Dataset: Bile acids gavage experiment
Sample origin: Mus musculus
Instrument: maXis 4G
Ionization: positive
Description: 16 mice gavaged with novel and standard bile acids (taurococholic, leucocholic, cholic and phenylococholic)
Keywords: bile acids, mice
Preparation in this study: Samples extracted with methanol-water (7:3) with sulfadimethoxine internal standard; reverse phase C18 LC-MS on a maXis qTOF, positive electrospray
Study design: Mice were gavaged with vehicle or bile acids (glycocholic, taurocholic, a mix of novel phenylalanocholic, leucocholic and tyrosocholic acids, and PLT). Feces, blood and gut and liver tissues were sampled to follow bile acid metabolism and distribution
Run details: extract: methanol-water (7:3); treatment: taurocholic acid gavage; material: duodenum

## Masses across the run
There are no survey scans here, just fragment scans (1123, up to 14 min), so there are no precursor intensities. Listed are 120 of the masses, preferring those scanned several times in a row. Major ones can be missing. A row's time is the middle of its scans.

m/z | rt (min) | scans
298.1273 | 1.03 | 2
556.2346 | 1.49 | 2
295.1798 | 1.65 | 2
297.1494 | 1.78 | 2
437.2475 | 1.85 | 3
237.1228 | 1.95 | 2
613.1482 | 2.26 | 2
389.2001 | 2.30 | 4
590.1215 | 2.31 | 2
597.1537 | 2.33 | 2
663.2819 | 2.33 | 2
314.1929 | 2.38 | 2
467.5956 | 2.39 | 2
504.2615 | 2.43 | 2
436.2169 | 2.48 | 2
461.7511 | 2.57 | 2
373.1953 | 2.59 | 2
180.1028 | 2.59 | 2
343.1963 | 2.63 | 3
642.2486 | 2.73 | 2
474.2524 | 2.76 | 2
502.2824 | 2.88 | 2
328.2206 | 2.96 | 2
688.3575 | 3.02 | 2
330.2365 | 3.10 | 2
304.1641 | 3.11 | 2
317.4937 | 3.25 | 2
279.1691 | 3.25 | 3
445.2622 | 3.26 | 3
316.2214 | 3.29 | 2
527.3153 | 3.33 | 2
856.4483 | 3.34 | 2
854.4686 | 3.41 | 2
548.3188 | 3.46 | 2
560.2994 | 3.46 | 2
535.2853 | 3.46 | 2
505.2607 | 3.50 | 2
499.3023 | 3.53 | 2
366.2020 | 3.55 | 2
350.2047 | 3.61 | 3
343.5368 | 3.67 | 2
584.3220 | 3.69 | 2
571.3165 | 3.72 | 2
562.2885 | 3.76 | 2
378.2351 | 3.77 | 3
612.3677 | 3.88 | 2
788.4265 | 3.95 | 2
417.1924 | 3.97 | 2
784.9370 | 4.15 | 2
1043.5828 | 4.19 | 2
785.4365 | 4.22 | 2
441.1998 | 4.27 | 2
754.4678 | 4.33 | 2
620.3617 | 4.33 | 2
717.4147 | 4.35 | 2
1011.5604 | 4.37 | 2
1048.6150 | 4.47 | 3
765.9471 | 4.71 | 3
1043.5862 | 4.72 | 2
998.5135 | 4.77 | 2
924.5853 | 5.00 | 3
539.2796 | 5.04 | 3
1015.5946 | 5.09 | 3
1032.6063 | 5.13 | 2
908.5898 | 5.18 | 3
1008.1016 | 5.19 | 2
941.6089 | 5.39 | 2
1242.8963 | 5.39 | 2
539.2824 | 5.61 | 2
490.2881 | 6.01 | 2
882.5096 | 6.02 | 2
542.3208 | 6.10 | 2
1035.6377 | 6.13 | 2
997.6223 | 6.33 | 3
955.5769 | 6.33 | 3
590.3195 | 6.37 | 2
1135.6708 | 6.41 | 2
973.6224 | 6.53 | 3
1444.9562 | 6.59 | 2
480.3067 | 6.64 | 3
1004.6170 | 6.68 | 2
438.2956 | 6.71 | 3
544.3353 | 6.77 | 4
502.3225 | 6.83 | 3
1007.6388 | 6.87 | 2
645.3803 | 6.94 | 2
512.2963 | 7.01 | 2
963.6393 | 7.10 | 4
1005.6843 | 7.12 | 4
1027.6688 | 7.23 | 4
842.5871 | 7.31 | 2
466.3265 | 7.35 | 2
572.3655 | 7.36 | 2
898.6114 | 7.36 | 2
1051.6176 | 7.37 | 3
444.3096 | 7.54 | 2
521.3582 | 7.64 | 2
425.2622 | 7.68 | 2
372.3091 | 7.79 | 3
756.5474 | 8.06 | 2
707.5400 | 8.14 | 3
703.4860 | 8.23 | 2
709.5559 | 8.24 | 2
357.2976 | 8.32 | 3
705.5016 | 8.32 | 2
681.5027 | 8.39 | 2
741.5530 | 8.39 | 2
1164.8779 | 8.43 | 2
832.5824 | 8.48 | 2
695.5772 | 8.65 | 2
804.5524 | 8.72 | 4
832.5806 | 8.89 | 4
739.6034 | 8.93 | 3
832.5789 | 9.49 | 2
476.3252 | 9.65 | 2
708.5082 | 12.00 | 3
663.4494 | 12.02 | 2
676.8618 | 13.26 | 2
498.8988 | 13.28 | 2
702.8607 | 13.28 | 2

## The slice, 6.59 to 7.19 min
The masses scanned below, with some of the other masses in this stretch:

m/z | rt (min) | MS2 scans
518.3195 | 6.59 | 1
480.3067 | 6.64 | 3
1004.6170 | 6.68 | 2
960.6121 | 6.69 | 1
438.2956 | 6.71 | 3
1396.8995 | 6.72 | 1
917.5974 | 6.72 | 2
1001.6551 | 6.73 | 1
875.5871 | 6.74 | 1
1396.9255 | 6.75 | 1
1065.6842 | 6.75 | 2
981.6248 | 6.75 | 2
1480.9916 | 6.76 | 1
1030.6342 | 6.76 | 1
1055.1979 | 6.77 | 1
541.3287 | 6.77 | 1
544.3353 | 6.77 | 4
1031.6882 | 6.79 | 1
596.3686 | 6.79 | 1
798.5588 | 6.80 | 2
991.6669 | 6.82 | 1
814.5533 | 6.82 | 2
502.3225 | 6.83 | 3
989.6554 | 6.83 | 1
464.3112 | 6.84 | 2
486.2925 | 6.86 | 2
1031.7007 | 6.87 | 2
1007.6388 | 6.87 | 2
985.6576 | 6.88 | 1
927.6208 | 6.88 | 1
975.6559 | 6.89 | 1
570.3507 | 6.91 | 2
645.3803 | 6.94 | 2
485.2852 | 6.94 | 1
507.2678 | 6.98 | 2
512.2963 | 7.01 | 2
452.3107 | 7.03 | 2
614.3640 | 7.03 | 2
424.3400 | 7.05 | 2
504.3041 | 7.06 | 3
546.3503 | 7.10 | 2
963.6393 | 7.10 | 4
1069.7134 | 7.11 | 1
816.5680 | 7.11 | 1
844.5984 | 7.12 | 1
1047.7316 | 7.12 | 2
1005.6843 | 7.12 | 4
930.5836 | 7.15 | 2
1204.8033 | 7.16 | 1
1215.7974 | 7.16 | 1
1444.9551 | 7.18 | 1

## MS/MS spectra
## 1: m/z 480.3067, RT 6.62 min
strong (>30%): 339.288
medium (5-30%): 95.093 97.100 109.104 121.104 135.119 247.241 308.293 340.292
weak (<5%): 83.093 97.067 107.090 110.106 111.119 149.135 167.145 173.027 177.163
lysophosphatidylethanolamine; LPE 18:1; C23H46NO7P; [M+H]+.
Assigned peaks:
  339.288 C21H39O3+
  247.241 C18H31+
  177.163 C13H21+

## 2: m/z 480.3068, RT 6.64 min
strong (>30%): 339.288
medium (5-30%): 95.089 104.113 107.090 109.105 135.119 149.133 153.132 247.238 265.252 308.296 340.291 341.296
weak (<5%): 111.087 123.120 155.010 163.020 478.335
lysophosphatidylethanolamine; LPE 18:1; C23H46NO7P; [M+H]+.
Assigned peaks:
  339.288 C21H39O3+
  308.296 C20H38NO+
  265.252 C18H33O+
  155.010 C3H8O5P+
  149.133 C11H17+

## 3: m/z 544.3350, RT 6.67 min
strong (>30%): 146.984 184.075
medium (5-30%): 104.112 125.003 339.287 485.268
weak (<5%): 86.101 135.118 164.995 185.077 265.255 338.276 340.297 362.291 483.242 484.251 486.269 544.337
Ion formula C26H52NNaO7P+; adduct and structure open. Estimated probability 0.95.
Assigned peaks:
  544.337 C26H52NNaO7P+ (precursor)
  485.268 C23H43NaO7P+ loss of C3H9N
  146.984 C4H4O4P+

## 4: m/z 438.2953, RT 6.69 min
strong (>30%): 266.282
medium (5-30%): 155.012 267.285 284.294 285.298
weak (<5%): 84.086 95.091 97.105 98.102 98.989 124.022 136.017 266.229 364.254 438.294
Ion formula C21H45NO6P+; adduct and structure open. A better scan would help confirm this.

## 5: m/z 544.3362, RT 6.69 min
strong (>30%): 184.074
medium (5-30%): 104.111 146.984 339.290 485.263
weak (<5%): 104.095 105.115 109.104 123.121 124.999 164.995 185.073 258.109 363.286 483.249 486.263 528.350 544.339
Ion formula C26H52NNaO7P+; adduct and structure open. Estimated probability 0.95. Likely class: Glycerophospholipids.
Assigned peaks:
  544.339 C26H52NNaO7P+ (precursor)
  485.263 C23H43NaO7P+ loss of C3H9N
  146.984 C4H4O4P+

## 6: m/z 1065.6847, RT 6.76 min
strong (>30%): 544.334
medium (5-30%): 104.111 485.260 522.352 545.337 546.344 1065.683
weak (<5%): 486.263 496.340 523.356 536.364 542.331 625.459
Ion formula C52H104N2NaO14P2+; adduct and structure open. Some main peaks are unassigned, so the spectrum may be mixed.

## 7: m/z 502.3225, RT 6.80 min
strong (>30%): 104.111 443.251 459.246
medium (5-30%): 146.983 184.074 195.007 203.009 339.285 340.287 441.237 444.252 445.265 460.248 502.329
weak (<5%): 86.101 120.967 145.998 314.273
C24H50NNaO6P+; most likely C24H50NO6P as [M+Na]+. No structure assigned. Estimated probability 0.89. Likely class: Glycerophospholipids.
Assigned peaks:
  502.329 C24H50NNaO6P+ (precursor)
  443.251 C21H41NaO6P+ loss of C3H9N
  339.285 C19H40NaO3+
  203.009 C5H9NaO5P+
  146.983 C4H4O4P+

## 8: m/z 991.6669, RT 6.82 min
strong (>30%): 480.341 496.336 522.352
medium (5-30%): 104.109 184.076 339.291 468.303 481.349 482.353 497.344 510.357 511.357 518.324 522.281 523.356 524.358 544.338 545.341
Tentative composition C48H101N2O14P2+. Another ion of the same compound would help confirm this. Estimated probability 0.76.
Assigned peaks:
  184.076 C12H10NO+

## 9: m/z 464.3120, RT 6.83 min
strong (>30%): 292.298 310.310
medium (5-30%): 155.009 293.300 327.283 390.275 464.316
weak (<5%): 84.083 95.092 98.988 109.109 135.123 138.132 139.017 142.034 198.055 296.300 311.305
Ion formula C23H47NO6P+; adduct and structure open. A better scan would help confirm this.

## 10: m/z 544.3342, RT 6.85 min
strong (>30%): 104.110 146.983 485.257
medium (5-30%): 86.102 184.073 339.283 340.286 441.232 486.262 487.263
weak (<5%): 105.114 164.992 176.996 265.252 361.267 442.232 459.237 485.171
Ion formula C26H52NNaO7P+; adduct and structure open. Some main peaks are unassigned, so the spectrum may be mixed.

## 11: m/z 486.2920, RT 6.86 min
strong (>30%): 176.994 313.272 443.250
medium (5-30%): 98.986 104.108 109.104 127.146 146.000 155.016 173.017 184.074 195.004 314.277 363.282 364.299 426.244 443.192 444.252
A weak lead: LPE O-18:2, C23H46NO6P, [M+Na]+.

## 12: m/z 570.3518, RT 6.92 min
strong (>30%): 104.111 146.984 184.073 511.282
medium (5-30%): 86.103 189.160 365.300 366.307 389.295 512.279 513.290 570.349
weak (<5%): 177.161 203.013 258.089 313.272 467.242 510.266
A weak lead: LPC 20:2, C28H54NO7P, [M+Na]+. Estimated probability 0.51.
Assigned peaks:
  570.349 C28H54NNaO7P+ (precursor)
  512.279 C24H44NNaO7P+ loss of C4H10
  511.282 C25H45NaO7P+ loss of C3H9N
  313.272 C19H37O3+
  146.984 C4H4O4P+

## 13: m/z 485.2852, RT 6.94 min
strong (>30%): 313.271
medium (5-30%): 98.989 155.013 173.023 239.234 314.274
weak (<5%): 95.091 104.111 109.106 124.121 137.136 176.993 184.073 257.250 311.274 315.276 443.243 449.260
C22H45O9P, seen as [M+H]+: LPG 16:0. Belongs to lysophosphatidylglycerol.

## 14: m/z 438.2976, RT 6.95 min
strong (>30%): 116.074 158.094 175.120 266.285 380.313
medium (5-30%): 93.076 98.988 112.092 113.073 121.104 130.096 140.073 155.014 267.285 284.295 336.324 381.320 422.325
Tentative composition C21H45NO6P+. A better scan would help confirm this. Estimated probability 0.81.
Assigned peaks:
  284.295 C18H38NO+
  266.285 C18H36N+

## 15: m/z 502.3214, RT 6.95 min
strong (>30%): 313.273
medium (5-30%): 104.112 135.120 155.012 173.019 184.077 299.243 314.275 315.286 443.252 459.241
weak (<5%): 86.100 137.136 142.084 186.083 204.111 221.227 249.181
C24H50NNaO6P+; most likely C24H50NO6P as [M+Na]+. No structure assigned. Estimated probability 0.75. Likely class: Glycerophospholipids. A better scan would help confirm this.
Assigned peaks:
  443.252 C21H41NaO6P+ loss of C3H9N
  313.273 C19H37O3+

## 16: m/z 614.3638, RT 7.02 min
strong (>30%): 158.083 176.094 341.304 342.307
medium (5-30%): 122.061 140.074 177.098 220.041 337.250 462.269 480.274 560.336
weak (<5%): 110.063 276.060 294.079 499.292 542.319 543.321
Tentative composition C28H57NO11P+. Another ion of the same compound would help confirm this.

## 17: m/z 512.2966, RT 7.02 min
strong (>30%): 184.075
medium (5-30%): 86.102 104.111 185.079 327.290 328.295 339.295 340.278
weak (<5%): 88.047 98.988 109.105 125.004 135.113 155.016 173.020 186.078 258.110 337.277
A weak lead: LPS 17:0, C23H46NO9P, [M+H]+. A better scan would help confirm this. Estimated probability 0.68.
Assigned peaks:
  327.290 C20H39O3+
  258.110 C8H21NO6P+

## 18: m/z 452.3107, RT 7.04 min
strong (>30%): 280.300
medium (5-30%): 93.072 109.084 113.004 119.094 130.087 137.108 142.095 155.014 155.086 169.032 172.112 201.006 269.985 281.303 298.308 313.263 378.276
A weak lead: LPE O-17:1, C22H46NO6P, [M+H]+. Estimated probability 0.80.
Assigned peaks:
  378.276 C19H41NO4P+ loss of C3H6O2
  280.300 C19H38N+
  172.112 C12H14N+
  155.086 C12H11+
  130.087 C6H12NO2+

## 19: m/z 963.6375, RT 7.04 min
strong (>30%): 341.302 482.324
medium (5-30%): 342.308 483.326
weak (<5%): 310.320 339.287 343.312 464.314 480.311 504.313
Tentative composition C46H97N2O14P2+.

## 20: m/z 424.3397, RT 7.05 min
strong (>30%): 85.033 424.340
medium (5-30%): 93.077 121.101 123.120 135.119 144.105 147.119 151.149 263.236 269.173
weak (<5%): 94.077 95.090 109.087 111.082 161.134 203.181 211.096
Ion formula C25H46NO4+; adduct and structure open. A better scan would help confirm this. Some main peaks are unassigned, so the spectrum may be mixed.

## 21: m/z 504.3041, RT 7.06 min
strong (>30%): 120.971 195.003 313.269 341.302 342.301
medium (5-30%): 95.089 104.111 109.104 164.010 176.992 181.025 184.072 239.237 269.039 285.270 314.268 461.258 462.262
Ion formula C23H48NNaO7P+; adduct and structure open.

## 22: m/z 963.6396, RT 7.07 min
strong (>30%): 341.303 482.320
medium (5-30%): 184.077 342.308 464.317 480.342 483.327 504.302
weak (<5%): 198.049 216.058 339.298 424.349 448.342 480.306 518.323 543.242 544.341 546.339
Tentative composition C46H97N2O14P2+. Estimated probability 0.75. Likely class: Glycerophospholipids.
Assigned peaks:
  341.303 C21H41O3+
  184.077 C12H10NO+

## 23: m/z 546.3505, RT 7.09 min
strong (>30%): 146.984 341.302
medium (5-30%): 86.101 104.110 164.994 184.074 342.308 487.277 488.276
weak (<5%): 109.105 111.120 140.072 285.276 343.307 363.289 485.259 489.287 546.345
Likely the lipid LPC 18:0 (C26H54NO7P, [M+Na]+). Estimated probability 0.77.
Assigned peaks:
  488.276 C22H44NNaO7P+ loss of C4H10
  487.277 C23H45NaO7P+ loss of C3H9N
  146.984 C4H4O4P+

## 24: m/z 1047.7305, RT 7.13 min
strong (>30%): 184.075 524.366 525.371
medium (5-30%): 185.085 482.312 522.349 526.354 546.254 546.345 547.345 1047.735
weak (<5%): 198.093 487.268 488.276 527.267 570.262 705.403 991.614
Comes out with scan 23, and together they fit one molecule, C26H54NO7P, as [M+Na]+ there and [2M+H]+ here. So this ion is probably C52H109N2O14P2+.

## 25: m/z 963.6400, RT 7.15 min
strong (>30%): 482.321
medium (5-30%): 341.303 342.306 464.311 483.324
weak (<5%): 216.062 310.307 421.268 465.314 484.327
Ion formula C46H97N2O14P2+; adduct and structure open. Estimated probability 0.95. Likely class: Glycerophospholipids.

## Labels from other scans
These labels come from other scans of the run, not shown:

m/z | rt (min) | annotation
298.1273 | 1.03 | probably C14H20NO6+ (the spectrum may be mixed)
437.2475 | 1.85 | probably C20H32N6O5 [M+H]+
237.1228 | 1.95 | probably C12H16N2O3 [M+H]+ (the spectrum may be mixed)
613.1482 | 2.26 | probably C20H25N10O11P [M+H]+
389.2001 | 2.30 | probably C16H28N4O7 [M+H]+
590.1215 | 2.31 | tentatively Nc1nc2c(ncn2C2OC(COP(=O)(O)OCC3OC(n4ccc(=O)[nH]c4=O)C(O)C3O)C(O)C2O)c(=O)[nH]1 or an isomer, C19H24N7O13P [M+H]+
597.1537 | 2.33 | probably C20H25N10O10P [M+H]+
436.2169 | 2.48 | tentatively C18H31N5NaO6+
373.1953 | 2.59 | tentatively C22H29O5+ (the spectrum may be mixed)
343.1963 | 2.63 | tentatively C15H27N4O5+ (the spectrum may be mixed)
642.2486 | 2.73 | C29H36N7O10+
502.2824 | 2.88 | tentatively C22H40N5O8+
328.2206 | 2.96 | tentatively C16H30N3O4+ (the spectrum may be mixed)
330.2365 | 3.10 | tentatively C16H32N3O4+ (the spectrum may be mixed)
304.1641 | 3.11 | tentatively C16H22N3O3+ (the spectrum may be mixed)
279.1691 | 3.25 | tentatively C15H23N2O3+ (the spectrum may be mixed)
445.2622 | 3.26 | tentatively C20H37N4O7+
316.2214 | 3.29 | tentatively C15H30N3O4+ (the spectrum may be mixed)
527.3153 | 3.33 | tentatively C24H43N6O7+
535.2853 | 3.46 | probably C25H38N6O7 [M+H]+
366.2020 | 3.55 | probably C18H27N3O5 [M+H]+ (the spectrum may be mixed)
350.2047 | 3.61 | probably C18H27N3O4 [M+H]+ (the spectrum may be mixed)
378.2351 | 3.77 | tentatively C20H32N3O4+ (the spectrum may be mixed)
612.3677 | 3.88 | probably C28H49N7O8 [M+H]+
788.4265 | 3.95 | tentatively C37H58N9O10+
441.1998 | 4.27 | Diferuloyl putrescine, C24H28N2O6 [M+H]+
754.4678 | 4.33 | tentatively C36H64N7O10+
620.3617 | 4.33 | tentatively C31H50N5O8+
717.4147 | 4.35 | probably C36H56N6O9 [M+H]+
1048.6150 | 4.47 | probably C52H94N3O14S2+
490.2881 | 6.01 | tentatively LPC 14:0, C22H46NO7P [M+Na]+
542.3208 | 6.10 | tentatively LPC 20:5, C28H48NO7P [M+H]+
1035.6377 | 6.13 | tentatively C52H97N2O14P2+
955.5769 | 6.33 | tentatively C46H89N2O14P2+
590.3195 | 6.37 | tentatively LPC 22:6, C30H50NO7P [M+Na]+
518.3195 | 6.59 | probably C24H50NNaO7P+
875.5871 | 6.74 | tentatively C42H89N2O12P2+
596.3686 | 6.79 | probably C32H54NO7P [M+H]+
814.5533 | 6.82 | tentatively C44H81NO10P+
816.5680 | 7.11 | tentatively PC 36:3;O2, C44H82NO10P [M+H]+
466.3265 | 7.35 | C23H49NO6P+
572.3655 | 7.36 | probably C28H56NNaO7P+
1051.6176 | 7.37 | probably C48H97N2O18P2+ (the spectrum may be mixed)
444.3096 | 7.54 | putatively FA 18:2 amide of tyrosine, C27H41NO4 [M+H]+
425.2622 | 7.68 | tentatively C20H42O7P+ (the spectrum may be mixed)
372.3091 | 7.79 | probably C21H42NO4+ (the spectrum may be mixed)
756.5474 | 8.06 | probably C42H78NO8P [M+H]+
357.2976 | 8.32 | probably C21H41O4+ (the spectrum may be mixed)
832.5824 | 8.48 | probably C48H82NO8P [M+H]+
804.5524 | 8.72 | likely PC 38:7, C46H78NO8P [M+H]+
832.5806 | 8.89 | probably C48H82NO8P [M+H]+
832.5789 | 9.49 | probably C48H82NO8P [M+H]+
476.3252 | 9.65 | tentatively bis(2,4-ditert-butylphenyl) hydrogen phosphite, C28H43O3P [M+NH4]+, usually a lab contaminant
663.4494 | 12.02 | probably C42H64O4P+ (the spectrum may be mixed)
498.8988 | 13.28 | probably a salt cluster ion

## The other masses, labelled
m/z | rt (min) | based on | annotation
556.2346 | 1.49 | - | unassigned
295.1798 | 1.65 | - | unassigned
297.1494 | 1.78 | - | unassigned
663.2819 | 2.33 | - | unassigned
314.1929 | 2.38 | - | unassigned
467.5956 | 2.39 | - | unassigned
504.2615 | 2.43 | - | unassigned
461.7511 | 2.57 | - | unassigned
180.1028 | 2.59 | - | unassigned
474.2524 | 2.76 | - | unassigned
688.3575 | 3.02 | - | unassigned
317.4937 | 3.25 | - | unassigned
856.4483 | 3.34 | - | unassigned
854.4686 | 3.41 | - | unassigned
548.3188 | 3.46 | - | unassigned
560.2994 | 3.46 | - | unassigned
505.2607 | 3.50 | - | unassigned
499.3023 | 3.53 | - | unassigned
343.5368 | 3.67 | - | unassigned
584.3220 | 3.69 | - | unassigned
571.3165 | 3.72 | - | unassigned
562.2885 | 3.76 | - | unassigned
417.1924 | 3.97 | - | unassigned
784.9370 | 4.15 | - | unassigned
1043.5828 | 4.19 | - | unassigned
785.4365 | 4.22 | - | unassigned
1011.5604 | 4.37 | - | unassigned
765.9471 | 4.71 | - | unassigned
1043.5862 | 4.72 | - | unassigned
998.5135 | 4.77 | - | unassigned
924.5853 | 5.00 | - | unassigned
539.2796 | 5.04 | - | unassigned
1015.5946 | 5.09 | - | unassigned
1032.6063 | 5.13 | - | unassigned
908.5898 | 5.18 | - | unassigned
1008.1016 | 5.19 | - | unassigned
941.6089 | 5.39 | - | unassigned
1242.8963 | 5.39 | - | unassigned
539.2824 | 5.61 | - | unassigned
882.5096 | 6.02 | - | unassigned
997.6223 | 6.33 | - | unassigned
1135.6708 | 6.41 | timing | probably [2M+H]+ of the molecule that gives 590.3195 (tentatively LPC 22:6)
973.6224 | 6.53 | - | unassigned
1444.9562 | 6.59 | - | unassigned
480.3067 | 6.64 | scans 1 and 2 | LPE 18:1, C23H46NO7P [M+H]+
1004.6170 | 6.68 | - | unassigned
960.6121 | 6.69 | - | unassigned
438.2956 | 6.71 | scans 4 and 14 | probably C21H45NO6P+
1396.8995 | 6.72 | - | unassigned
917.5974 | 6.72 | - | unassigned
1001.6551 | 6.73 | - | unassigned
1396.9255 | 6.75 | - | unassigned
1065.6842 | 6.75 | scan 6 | probably C52H104N2NaO14P2+ (the spectrum may be mixed)
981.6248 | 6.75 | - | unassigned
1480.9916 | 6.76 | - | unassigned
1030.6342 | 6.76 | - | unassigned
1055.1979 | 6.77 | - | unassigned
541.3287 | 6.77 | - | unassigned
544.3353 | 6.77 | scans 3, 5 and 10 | C26H52NNaO7P+
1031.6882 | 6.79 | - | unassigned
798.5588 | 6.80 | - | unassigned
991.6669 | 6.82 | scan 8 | tentatively C48H101N2O14P2+
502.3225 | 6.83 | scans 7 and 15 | probably C24H50NO6P [M+Na]+
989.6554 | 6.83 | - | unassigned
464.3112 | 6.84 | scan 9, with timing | probably [M+H]+ of the molecule that gives 486.2925 (tentatively LPE O-18:2)
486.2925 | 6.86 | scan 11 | tentatively LPE O-18:2, C23H46NO6P [M+Na]+
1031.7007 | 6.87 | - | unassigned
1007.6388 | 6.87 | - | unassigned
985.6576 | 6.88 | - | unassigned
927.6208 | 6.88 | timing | probably [2M+H]+ of the molecule that gives 486.2925 (tentatively LPE O-18:2)
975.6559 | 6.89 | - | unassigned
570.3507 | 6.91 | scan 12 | tentatively LPC 20:2, C28H54NO7P [M+Na]+
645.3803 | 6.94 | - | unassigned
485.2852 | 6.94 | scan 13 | putatively LPG 16:0, C22H45O9P [M+H]+
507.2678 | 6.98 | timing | probably [M+Na]+ of the molecule that gives 485.2852 (putatively LPG 16:0)
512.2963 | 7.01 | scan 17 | tentatively LPS 17:0, C23H46NO9P [M+H]+
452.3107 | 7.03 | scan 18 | tentatively LPE O-17:1, C22H46NO6P [M+H]+
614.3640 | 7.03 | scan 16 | tentatively C28H57NO11P+
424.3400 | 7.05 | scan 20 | probably C25H46NO4+ (the spectrum may be mixed)
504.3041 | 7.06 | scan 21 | probably C23H48NNaO7P+
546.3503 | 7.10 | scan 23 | likely LPC 18:0, C26H54NO7P [M+Na]+
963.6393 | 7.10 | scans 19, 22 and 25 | tentatively C46H97N2O14P2+
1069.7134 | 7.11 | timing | probably [2M+Na]+ of the molecule that gives 546.3503 (likely LPC 18:0)
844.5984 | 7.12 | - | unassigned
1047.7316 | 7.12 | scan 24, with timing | probably [2M+H]+ of the molecule that gives 546.3503 (likely LPC 18:0)
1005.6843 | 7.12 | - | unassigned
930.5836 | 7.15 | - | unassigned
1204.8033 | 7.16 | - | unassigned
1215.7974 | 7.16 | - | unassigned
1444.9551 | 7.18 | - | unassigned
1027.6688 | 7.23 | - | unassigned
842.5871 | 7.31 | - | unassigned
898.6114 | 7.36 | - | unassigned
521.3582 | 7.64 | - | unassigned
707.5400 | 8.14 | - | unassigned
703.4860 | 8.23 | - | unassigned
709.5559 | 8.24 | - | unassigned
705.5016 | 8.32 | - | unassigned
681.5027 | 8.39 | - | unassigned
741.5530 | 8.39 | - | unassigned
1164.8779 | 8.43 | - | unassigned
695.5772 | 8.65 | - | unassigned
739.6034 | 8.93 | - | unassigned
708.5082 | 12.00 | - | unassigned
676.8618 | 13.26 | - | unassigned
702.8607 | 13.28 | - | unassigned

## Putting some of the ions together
- At 6.37 min, 2 masses probably come from one molecule, tentatively LPC 22:6 (C30H50NO7P): 590.3195 [M+Na]+ and 1135.6708 [2M+H]+.
- At 6.86 min, 3 masses probably come from one molecule, tentatively LPE O-18:2 (C23H46NO6P): 486.2925 [M+Na]+, 464.3112 [M+H]+ and 927.6208 [2M+H]+.
- At 6.94 min, 2 masses probably come from one molecule, putatively LPG 16:0 (C22H45O9P): 485.2852 [M+H]+ and 507.2678 [M+Na]+.
- At 7.10 min, 3 masses probably come from one molecule, likely LPC 18:0 (C26H54NO7P): 546.3503 [M+Na]+, 1047.7316 [2M+H]+ and 1069.7134 [2M+Na]+.